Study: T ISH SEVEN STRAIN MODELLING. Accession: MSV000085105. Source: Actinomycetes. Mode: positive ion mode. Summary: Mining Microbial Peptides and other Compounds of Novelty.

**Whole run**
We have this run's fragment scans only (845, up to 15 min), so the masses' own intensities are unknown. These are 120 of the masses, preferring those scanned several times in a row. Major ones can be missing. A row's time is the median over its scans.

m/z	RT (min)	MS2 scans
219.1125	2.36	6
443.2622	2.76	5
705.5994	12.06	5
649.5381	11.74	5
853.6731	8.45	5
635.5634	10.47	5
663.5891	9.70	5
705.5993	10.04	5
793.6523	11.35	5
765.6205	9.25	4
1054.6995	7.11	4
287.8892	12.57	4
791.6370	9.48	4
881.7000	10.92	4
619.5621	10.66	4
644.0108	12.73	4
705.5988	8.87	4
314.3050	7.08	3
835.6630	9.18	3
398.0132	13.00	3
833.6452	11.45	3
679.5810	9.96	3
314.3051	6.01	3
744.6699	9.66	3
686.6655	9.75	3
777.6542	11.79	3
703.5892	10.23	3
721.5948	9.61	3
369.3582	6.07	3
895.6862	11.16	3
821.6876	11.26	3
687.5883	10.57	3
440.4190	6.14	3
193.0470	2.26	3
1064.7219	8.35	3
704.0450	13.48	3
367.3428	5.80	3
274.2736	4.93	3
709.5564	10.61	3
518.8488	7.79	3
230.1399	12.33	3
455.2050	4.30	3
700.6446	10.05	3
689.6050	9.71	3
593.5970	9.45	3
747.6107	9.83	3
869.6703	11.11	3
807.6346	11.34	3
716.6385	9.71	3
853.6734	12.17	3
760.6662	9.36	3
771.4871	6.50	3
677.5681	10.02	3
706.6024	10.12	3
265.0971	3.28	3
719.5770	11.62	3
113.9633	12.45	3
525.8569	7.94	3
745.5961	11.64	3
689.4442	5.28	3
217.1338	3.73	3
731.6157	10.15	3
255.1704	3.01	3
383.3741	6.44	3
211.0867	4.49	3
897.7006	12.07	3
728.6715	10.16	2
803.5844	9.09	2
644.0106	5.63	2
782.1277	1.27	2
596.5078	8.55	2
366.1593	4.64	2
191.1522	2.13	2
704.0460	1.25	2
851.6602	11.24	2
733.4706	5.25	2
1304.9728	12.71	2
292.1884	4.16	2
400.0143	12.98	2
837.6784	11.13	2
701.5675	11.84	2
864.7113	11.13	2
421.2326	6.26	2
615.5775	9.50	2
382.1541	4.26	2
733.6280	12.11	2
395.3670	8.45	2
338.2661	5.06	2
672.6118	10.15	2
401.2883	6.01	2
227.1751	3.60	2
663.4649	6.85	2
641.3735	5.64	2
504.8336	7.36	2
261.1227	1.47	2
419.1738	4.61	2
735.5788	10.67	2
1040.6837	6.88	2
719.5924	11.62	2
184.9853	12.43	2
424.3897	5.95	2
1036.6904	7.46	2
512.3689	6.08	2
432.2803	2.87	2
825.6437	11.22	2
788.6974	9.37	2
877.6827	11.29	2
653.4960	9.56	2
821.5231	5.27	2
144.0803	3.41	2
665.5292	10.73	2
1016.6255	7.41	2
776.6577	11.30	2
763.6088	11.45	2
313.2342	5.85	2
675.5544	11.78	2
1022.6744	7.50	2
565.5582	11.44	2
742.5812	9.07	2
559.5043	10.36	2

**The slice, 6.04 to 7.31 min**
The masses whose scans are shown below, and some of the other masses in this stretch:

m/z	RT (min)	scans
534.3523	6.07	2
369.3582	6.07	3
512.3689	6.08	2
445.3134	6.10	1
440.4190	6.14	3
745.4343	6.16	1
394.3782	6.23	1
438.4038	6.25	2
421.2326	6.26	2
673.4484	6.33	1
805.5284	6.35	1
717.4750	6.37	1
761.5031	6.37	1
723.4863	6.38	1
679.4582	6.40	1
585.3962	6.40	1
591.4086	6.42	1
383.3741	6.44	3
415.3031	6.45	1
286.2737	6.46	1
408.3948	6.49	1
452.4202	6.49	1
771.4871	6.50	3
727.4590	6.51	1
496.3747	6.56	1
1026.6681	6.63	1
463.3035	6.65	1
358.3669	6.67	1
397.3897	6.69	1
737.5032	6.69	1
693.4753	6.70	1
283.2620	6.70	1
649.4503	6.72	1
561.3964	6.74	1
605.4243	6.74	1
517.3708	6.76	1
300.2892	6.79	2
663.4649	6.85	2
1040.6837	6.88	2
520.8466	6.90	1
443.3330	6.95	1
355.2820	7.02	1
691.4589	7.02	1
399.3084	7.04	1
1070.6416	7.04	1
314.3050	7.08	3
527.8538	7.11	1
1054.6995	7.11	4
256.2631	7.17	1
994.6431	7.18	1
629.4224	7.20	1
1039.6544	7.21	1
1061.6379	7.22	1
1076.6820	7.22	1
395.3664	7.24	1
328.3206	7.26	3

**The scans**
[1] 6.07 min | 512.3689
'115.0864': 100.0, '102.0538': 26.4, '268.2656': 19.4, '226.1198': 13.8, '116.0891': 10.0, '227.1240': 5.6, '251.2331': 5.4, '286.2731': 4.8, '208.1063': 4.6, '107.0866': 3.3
C27H50N3O6+; most likely C27H49N3O6 as [M+H]+. No structure assigned. Class: Carboxylic acids and derivatives.
Fragment ions:
102.0538: C4H8NO2+
115.0864: C5H11N2O+
208.1063: C10H14N3O2+
226.1198: C15H16NO+
286.2731: C17H36NO2+
Structure candidates for C27H49N3O6 [M+H]+, most likely first:
CCCCCCCCCCCCCCC(O)CC(=O)NC(CCC(=O)O)C(=O)N1CCCC1C(N)=O (in silico), p=0.06
CCCCCCCCCCCCCCC(O)CC(=O)NC(CCC(=O)O)C(=O)NC1CCCNC1=O (in silico), p=0.04
none of these, p=0.90

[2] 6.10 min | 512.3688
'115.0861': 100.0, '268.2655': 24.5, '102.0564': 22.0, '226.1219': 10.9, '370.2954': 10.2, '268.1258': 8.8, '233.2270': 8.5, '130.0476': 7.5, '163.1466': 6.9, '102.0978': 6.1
C27H50N3O6+; most likely C27H49N3O6 as [M+H]+. No structure assigned. Class: Carboxylic acids and derivatives. This scan alone may not settle the call.
Fragment ions:
115.0861: C5H11N2O+
163.1466: C12H19+
226.1219: C15H16NO+
233.2270: C17H29+
268.1258: C12H18N3O4+
370.2954: C21H40NO4+ (loss of C6H10N2O2)

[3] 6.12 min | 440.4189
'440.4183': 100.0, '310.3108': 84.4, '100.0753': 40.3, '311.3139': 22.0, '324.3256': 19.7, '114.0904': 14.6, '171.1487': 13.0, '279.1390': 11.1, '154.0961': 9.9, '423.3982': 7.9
Ranked ion formulas (unconfirmed): C26H54N3O2+ 0.27. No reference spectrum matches.

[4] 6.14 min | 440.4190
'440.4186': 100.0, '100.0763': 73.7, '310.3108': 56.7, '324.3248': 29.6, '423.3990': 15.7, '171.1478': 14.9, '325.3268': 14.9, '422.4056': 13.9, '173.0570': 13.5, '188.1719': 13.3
Neutral losses: H2O to 422.4056. Ranked ion formulas (unconfirmed): C26H54N3O2+ 0.73. If right, neutral C26H53N3O2, [M+H]+. Assuming C26H54N3O2+: assigned ions: 422.4056 C26H52N3O+, 324.3248 C21H42NO+, 310.3108 C20H40NO+, 171.1478 C9H19N2O+, 100.0763 C5H10NO+. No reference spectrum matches.

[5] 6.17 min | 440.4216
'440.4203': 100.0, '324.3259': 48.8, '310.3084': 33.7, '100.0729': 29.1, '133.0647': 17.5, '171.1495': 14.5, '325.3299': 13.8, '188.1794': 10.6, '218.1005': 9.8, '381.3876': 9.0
Fragments with one fitting formula: 171.1495 C9H19N2O+. No formula scored well. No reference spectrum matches.

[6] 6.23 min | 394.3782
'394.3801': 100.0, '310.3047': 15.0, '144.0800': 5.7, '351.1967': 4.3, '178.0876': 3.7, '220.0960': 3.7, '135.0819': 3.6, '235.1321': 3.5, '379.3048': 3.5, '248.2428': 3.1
Fragments with one fitting formula: 144.0800 C10H10N+. No formula scored well. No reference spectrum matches.

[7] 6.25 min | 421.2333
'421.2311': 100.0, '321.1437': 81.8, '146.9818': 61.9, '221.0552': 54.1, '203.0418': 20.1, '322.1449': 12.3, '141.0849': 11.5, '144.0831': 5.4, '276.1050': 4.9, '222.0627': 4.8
C18H39NaO7P+; most likely C18H39O7P as [M+Na]+. No structure assigned. Class: Organic phosphoric acids and derivatives.
Fragment ions:
146.9818: C2H5NaO4P+
203.0418: C6H13NaO4P+
321.1437: C12H27NaO6P+ (loss of C6H12O)
421.2311: C18H39NaO7P+ (precursor)
Structure candidates for C18H39O7P [M+Na]+, most likely first:
Tri(butoxyethyl)phosphate, CCCCOCCOP(=O)(OCCOCCCC)OCCOCCCC, p=0.16
none of these, p=0.84

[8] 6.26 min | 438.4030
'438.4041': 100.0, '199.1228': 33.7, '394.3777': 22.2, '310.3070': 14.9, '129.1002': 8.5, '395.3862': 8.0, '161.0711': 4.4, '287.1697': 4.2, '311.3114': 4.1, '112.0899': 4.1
No formula scored well. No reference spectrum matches.

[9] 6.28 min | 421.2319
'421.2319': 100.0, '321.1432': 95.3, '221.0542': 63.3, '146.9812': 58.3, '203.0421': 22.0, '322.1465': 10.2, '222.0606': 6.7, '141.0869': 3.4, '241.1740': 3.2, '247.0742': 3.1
C18H39NaO7P+; most likely C18H39O7P as [M+Na]+. No structure assigned. Class: Organic phosphoric acids and derivatives.
Fragment ions:
146.9812: C2H5NaO4P+
203.0421: C6H13NaO4P+
221.0542: C6H15NaO5P+
321.1432: C12H27NaO6P+ (loss of C6H12O)
421.2319: C18H39NaO7P+ (precursor)
Structure candidates for C18H39O7P [M+Na]+, most likely first:
Tri(butoxyethyl)phosphate, CCCCOCCOP(=O)(OCCOCCCC)OCCOCCCC, p=0.17
none of these, p=0.83

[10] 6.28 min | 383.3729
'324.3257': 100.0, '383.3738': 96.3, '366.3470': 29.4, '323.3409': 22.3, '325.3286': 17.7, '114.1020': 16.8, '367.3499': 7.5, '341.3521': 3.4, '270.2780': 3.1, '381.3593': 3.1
Level 3: related to the [M+H]+ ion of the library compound, CCCCCCCCCCCCCCCC(=O)NCCCCN=C(N)N, with +CH2 (+14.0157 Da). So [M+H]+ of C22H46N4O. Likely change: one more CH2 (methylated form or homolog). The scaffold is a hypothesis.
Fragment ions:
114.1020: C5H12N3+
270.2780: C17H36NO+ (loss of C5H11N3)
323.3409: C21H43N2+ (loss of CH4N2O)
324.3257: C21H42NO+ (loss of CH5N3)
341.3521: C21H45N2O+ (loss of CH2N2)
366.3470: C22H44N3O+ (loss of NH3)
383.3738: C22H47N4O+ (precursor)

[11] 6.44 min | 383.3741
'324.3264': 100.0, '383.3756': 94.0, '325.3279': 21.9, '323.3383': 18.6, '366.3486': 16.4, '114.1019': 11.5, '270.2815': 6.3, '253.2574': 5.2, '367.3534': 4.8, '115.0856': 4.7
C22H47N4O+; most likely C22H46N4O as [M+H]+. No structure assigned.
Fragment ions:
114.1019: C5H12N3+
115.0856: C5H11N2O+
323.3383: C21H43N2+ (loss of CH4N2O)
324.3264: C21H42NO+ (loss of CH5N3)
366.3486: C22H44N3O+ (loss of NH3)
Structure candidates for C22H46N4O [M+H]+, most likely first:
CCCCCCCCCCCCCCCCC(=O)NCCCCNC(=N)N (in silico), p=0.19
none of these, p=0.81

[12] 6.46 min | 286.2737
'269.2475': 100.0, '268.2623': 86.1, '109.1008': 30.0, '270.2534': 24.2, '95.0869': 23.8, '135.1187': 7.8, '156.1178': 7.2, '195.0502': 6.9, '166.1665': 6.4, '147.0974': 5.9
[M+H]+ of C17H35NO2; probably Pentadecanoyl Ethanolamide, CCCCCCCCCCCCCCC(=O)NCCO or a near isomer.
Fragment ions:
109.1008: C8H13+
268.2623: C17H34NO+ (loss of H2O)
269.2475: C17H33O2+ (loss of NH3)
Structure candidates for C17H35NO2 [M+H]+, most likely first:
Pentadecanoyl Ethanolamide, CCCCCCCCCCCCCCC(=O)NCCO, p=0.14
none of these, p=0.86

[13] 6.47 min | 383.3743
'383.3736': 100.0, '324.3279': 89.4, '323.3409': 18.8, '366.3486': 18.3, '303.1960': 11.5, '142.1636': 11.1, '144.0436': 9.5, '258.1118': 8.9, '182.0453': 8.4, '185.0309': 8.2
C22H47N4O+; most likely C22H46N4O as [M+H]+. No structure assigned.

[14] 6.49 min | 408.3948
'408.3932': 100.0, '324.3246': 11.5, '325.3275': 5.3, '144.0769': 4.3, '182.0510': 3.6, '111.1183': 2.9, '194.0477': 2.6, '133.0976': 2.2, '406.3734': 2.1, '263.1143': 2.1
No formula scored well. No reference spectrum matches.

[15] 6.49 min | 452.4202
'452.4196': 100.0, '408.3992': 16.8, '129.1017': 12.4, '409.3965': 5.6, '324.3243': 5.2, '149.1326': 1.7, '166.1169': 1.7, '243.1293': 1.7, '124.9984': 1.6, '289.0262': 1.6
Fragments with one fitting formula: 149.1326 C11H17+. No formula scored well. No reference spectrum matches.

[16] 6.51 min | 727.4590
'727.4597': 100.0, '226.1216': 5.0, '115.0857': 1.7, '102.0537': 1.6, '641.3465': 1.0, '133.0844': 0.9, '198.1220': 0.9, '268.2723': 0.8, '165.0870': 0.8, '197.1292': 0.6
Fragments with one fitting formula: 115.0857 C5H11N2O+, 102.0537 C4H8NO2+. No formula scored well. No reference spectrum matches.

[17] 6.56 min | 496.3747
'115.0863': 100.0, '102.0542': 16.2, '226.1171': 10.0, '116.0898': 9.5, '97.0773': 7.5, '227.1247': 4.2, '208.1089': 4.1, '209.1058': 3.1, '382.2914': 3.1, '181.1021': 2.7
Fragments with one fitting formula: 115.0863 C5H11N2O+, 102.0542 C4H8NO2+. Ranked ion formulas (unconfirmed): C27H50N3O5+ 0.39. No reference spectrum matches.

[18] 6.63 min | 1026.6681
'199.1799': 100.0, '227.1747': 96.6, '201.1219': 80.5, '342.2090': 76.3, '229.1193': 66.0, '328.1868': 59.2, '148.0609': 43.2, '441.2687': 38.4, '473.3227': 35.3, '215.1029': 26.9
[M+H]+ of C51H91N7O14; a weak lead is CC(C)CCCCCCCC(O)CC(=O)NC(CCC(=O)O)C(=O)NC(CC(C)C)C(=O)NC(CC(C)C)C(=O)NC(C(=O)NC(CC(=O)O)C(=O)NC(CC(C)C)C(=O)NC(CC(C)C)C(=O)O)C(C)C or something close to it. Class: Carboxylic acids and derivatives. This scan alone may not settle the call.
Fragment ions:
199.1799: C11H23N2O+
201.1219: C9H17N2O3+
227.1747: C12H23N2O2+
Structure candidates for C51H91N7O14 [M+H]+, most likely first:
CC(C)CCCCCCCC(O)CC(=O)NC(CCC(=O)O)C(=O)NC(CC(C)C)C(=O)NC(CC(C)C)C(=O)NC(C(=O)NC(CC(=O)O)C(=O)NC(CC(C)C)C(=O)NC(CC(C)C)C(=O)O)C(C)C, p=0.28
none of these, p=0.72

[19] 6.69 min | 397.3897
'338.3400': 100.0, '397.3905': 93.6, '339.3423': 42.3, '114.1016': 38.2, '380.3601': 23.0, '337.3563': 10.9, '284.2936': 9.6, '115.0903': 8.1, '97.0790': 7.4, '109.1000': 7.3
C23H49N4O+; most likely C23H48N4O as [M+H]+. No structure assigned.
Fragment ions:
109.1000: C8H13+
114.1016: C5H12N3+
284.2936: C18H38NO+ (loss of C5H11N3)
337.3563: C22H45N2+ (loss of CH4N2O)
338.3400: C22H44NO+ (loss of CH5N3)
380.3601: C23H46N3O+ (loss of NH3)
397.3905: C23H49N4O+ (precursor)

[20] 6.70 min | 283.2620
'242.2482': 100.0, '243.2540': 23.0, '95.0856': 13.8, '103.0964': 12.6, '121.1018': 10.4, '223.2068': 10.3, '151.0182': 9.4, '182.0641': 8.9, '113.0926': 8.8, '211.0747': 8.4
Tentative composition C18H35O2+. Much of the strong signal is not assigned to this ion.

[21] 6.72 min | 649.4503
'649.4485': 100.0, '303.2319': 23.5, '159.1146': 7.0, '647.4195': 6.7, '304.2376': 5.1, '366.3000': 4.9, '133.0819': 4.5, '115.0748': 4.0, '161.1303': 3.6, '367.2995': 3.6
No formula scored well. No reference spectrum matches.

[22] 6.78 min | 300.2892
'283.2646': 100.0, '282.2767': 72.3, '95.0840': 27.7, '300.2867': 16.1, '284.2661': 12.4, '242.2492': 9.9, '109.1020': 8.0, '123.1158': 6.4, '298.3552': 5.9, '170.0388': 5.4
The ion is C18H38NO2+. This scan alone may not settle the call.

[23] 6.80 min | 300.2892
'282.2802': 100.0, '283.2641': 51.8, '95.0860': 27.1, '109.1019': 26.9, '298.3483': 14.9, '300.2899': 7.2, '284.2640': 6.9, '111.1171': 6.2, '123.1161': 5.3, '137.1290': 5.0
Tentative composition C18H38NO2+. This scan alone may not settle the call.

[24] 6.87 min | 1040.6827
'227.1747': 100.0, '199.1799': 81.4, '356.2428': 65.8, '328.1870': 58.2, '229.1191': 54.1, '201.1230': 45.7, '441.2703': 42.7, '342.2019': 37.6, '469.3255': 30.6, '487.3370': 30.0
Tentative composition C52H94N7O14+.
Fragment ions:
199.1799: C11H23N2O+
201.1230: C9H17N2O3+
227.1747: C12H23N2O2+
229.1191: C11H13N6+
Structure candidates for C52H93N7O14 [M+H]+, most likely first:
Gageostatin A, CCC(C)CCCCCCCC(O)CC(=O)NC(CCC(=O)O)C(=O)NC(CC(C)C)C(=O)NC(CC(C)C)C(=O)NC(C(=O)NC(CC(=O)O)C(=O)NC(CC(C)C)C(=O)NC(CC(C)C)C(=O)O)C(C)C, p=0.14
CC(C)CCCCCCCCC(O)CC(=O)NC(CCC(=O)O)C(=O)NC(CC(C)C)C(=O)NC(CC(C)C)C(=O)NC(C(=O)NC(CC(=O)O)C(=O)NC(CC(C)C)C(=O)NC(CC(C)C)C(=O)O)C(C)C, p=0.09
none of these, p=0.77

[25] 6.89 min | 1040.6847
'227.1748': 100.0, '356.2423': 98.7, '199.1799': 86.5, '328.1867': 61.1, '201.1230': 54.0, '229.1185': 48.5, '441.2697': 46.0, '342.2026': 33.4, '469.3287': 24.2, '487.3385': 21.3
The ion is C52H94N7O14+. Class: Carboxylic acids and derivatives.
Fragment ions:
199.1799: C11H23N2O+
201.1230: C9H17N2O3+
227.1748: C12H23N2O2+

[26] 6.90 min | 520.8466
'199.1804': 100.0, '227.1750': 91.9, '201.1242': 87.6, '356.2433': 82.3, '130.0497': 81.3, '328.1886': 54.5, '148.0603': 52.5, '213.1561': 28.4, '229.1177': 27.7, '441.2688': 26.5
Fragments with one fitting formula: 130.0497 C5H8NO3+. No formula scored well. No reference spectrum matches.

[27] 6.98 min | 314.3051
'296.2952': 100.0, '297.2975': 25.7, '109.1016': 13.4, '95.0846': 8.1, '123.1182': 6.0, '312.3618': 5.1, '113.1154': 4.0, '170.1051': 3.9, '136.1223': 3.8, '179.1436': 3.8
C19H40NO2+; most likely C19H39NO2 as [M+H]+. No structure assigned.
Fragment ions:
95.0846: C7H11+
109.1016: C8H13+
296.2952: C19H38NO+ (loss of H2O)

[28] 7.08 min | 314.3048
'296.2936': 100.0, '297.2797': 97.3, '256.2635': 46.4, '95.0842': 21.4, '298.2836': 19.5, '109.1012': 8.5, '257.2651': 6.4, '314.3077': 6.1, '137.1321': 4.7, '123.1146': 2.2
C19H39NO2, [M+H]+: Heptadecanoyl Ethanolamide or an isomer (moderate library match). CCCCCCCCCCCCCCCCC(=O)NCCO In shorthand, NAE 17:0. Branching and double-bond position are not determined by this spectrum. Compound class: Organic nitrogen compounds > Organonitrogen compounds.
Fragment ions:
95.0842: C7H11+
109.1012: C8H13+
296.2936: C19H38NO+ (loss of H2O)
297.2797: C19H37O2+ (loss of NH3)

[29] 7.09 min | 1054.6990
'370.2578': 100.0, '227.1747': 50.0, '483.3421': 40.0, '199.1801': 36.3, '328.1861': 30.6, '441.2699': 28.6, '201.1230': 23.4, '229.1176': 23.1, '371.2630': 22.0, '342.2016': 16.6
C53H96N7O14+; most likely C53H95N7O14 as [M+H]+. No structure assigned. Class: Carboxylic acids and derivatives.
Fragment ions:
199.1801: C11H23N2O+
201.1230: C9H17N2O3+
227.1747: C12H23N2O2+
Structure candidates for C53H95N7O14 [M+H]+, most likely first:
Gageostatin B, CCC(C)CC(C)CCCCCC(O)CC(=O)NC(CCC(=O)O)C(=O)NC(CC(C)C)C(=O)NC(CC(C)C)C(=O)NC(C(=O)NC(CC(=O)O)C(=O)NC(CC(C)C)C(=O)NC(CC(C)C)C(=O)O)C(C)C, p=0.10
CCC(C)CCCCCCCCC(O)CC(=O)NC(CCC(=O)O)C(=O)NC(CC(C)C)C(=O)NC(CC(C)C)C(=O)NC(C(=O)NC(CC(=O)O)C(=O)NC(CC(C)C)C(=O)NC(CC(C)C)C(=O)O)C(C)C, p=0.09
CC(C)CCCCCCCCCC(O)CC(=O)NC(CCC(=O)O)C(=O)NC(CC(C)C)C(=O)NC(CC(C)C)C(=O)NC(C(=O)NC(CC(=O)O)C(=O)NC(CC(C)C)C(=O)NC(CC(C)C)C(=O)O)C(C)C, p=0.08
none of these, p=0.73

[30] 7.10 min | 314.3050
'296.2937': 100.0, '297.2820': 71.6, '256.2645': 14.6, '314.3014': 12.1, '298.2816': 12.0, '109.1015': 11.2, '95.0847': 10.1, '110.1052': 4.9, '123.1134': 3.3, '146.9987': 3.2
C19H40NO2+; most likely C19H39NO2 as [M+H]+. No structure assigned. This scan alone may not settle the call.
Fragment ions:
95.0847: C7H11+
109.1015: C8H13+
296.2937: C19H38NO+ (loss of H2O)
314.3014: C19H40NO2+ (precursor)

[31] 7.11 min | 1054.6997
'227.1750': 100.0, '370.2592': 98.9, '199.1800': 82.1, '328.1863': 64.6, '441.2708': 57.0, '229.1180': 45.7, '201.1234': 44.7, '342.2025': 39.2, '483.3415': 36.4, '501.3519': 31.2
C53H96N7O14+; most likely C53H95N7O14 as [M+H]+. No structure assigned. Class: Carboxylic acids and derivatives.
Fragment ions:
199.1800: C11H23N2O+
201.1234: C9H17N2O3+
227.1750: C12H23N2O2+
Structure candidates for C53H95N7O14 [M+H]+, most likely first:
Gageostatin B, CCC(C)CC(C)CCCCCC(O)CC(=O)NC(CCC(=O)O)C(=O)NC(CC(C)C)C(=O)NC(CC(C)C)C(=O)NC(C(=O)NC(CC(=O)O)C(=O)NC(CC(C)C)C(=O)NC(CC(C)C)C(=O)O)C(C)C, p=0.10
CCC(C)CCCCCCCCC(O)CC(=O)NC(CCC(=O)O)C(=O)NC(CC(C)C)C(=O)NC(CC(C)C)C(=O)NC(C(=O)NC(CC(=O)O)C(=O)NC(CC(C)C)C(=O)NC(CC(C)C)C(=O)O)C(C)C, p=0.09
CC(C)CCCCCCCCCC(O)CC(=O)NC(CCC(=O)O)C(=O)NC(CC(C)C)C(=O)NC(CC(C)C)C(=O)NC(C(=O)NC(CC(=O)O)C(=O)NC(CC(C)C)C(=O)NC(CC(C)C)C(=O)O)C(C)C, p=0.08
none of these, p=0.73

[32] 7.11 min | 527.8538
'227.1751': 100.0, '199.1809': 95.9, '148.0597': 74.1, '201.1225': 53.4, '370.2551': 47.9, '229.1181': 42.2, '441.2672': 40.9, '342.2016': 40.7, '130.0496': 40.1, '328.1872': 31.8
Fragments with one fitting formula: 130.0496 C5H8NO3+. No formula scored well. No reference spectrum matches.

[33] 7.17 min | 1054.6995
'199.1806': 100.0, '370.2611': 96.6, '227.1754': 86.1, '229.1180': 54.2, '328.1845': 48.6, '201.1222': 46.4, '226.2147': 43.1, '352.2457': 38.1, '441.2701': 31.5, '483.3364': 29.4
Tentative composition C53H96N7O14+. Another ion of the same compound would help confirm this.
Fragment ions:
199.1806: C11H23N2O+
201.1222: C9H17N2O3+
226.2147: C14H28NO+
227.1754: C12H23N2O2+

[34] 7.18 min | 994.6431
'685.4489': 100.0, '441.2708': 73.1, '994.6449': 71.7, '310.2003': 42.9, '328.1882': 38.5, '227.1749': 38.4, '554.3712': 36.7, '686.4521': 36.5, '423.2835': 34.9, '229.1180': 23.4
[M+H]+ of C50H87N7O13; a weak lead is Lipopeptide NO, CC(C)CCCCCCC1CC(=O)NC(CCC(=O)O)C(=O)NC(CC(C)C)C(=O)NC(CC(C)C)C(=O)NC(C(C)C)C(=O)NC(CC(=O)O)C(=O)NC(CC(C)C)C(=O)NC(CC(C)C)C(=O)O1 or something close to it. Class: Peptidomimetics.
Fragment ions:
227.1749: C12H23N2O2+
994.6449: C50H88N7O13+ (precursor)
Structure candidates for C50H87N7O13 [M+H]+, most likely first:
Lipopeptide NO, CC(C)CCCCCCC1CC(=O)NC(CCC(=O)O)C(=O)NC(CC(C)C)C(=O)NC(CC(C)C)C(=O)NC(C(C)C)C(=O)NC(CC(=O)O)C(=O)NC(CC(C)C)C(=O)NC(CC(C)C)C(=O)O1, p=0.07
CCCCCCCCCC1CC(=O)NC(CCC(=O)O)C(=O)NC(CC(C)C)C(=O)NC(CC(C)C)C(=O)NC(C(C)C)C(=O)NC(CC(=O)O)C(=O)NC(CC(C)C)C(=O)NC(CC(C)C)C(=O)O1, p=0.03
none of these, p=0.90

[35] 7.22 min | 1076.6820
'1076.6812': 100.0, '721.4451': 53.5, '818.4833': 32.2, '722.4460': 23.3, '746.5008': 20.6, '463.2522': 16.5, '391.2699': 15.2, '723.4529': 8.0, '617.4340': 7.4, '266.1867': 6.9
C53H95N7NaO14+; most likely C53H95N7O14 as [M+Na]+. No structure assigned. This scan alone may not settle the call.

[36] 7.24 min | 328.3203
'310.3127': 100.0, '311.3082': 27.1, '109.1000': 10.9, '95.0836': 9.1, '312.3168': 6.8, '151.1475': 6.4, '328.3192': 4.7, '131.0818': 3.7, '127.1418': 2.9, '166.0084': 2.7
Tentative composition C20H42NO2+.

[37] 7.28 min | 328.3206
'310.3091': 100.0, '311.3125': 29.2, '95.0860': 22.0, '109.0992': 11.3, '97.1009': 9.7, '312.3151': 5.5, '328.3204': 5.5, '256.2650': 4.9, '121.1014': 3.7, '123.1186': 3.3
C20H42NO2+; most likely C20H41NO2 as [M+H]+. No structure assigned.
Fragment ions:
95.0860: C7H11+
97.1009: C7H13+
310.3091: C20H40NO+ (loss of H2O)
328.3204: C20H42NO2+ (precursor)

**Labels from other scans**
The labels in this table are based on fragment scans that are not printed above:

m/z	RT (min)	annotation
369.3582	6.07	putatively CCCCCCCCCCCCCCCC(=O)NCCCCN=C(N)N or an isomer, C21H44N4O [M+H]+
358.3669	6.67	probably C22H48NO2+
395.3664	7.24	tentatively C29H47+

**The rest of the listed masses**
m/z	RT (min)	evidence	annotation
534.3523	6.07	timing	probably [M+Na]+ of the molecule that gives 512.3689 (C27H49N3O6)
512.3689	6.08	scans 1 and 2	probably C27H49N3O6 [M+H]+
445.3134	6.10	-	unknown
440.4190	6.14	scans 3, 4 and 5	unknown
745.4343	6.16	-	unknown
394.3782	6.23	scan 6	unknown
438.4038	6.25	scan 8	unknown
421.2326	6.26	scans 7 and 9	probably C18H39O7P [M+Na]+
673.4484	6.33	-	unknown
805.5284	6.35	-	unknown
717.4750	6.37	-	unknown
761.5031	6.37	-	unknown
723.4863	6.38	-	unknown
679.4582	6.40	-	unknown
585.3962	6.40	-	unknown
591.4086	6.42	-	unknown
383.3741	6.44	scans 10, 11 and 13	probably C22H46N4O [M+H]+
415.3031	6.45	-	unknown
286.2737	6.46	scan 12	likely Pentadecanoyl Ethanolamide or an isomer, C17H35NO2 [M+H]+
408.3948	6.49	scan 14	unknown
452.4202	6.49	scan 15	unknown
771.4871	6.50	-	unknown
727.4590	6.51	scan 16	unknown
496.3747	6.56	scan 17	unknown
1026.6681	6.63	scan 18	tentatively CC(C)CCCCCCCC(O)CC(=O)NC(CCC(=O)O)C(=O)NC(CC(C)C)C(=O)NC(CC(C)C)C(=O)NC(C(=O)NC(CC(=O)O)C(=O)NC(CC(C)C)C(=O)NC(CC(C)C)C(=O)O)C(C)C or an isomer, C51H91N7O14 [M+H]+
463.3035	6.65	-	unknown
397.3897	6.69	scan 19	probably C23H48N4O [M+H]+
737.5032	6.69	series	probably an ethoxylated polymer, one of a series with steps of C2H4O
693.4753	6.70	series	probably an ethoxylated polymer, one of a series with steps of C2H4O
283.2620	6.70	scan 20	tentatively C18H35O2+ (the spectrum may be mixed)
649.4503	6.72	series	probably an ethoxylated polymer, one of a series with steps of C2H4O
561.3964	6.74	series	probably an ethoxylated polymer, one of a series with steps of C2H4O
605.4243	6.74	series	probably an ethoxylated polymer, one of a series with steps of C2H4O
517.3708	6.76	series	probably an ethoxylated polymer, one of a series with steps of C2H4O
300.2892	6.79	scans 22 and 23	probably C18H38NO2+
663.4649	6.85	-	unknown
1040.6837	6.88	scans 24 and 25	tentatively C52H94N7O14+
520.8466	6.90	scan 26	unknown
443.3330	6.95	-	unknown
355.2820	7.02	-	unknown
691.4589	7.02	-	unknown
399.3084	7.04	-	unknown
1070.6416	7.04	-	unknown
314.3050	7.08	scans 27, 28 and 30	tentatively Heptadecanoyl Ethanolamide or an isomer, C19H39NO2 [M+H]+
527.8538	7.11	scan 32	unknown
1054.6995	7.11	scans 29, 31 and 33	probably C53H95N7O14 [M+H]+
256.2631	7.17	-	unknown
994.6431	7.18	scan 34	tentatively Lipopeptide NO or an isomer, C50H87N7O13 [M+H]+
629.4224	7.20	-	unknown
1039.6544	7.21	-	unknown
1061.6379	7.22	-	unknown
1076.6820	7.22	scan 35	probably C53H95N7O14 [M+Na]+
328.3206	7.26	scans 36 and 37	probably C20H41NO2 [M+H]+

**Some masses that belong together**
- At 6.08 min, 2 masses probably come from one molecule, C27H49N3O6: 512.3689 [M+H]+ and 534.3523 [M+Na]+.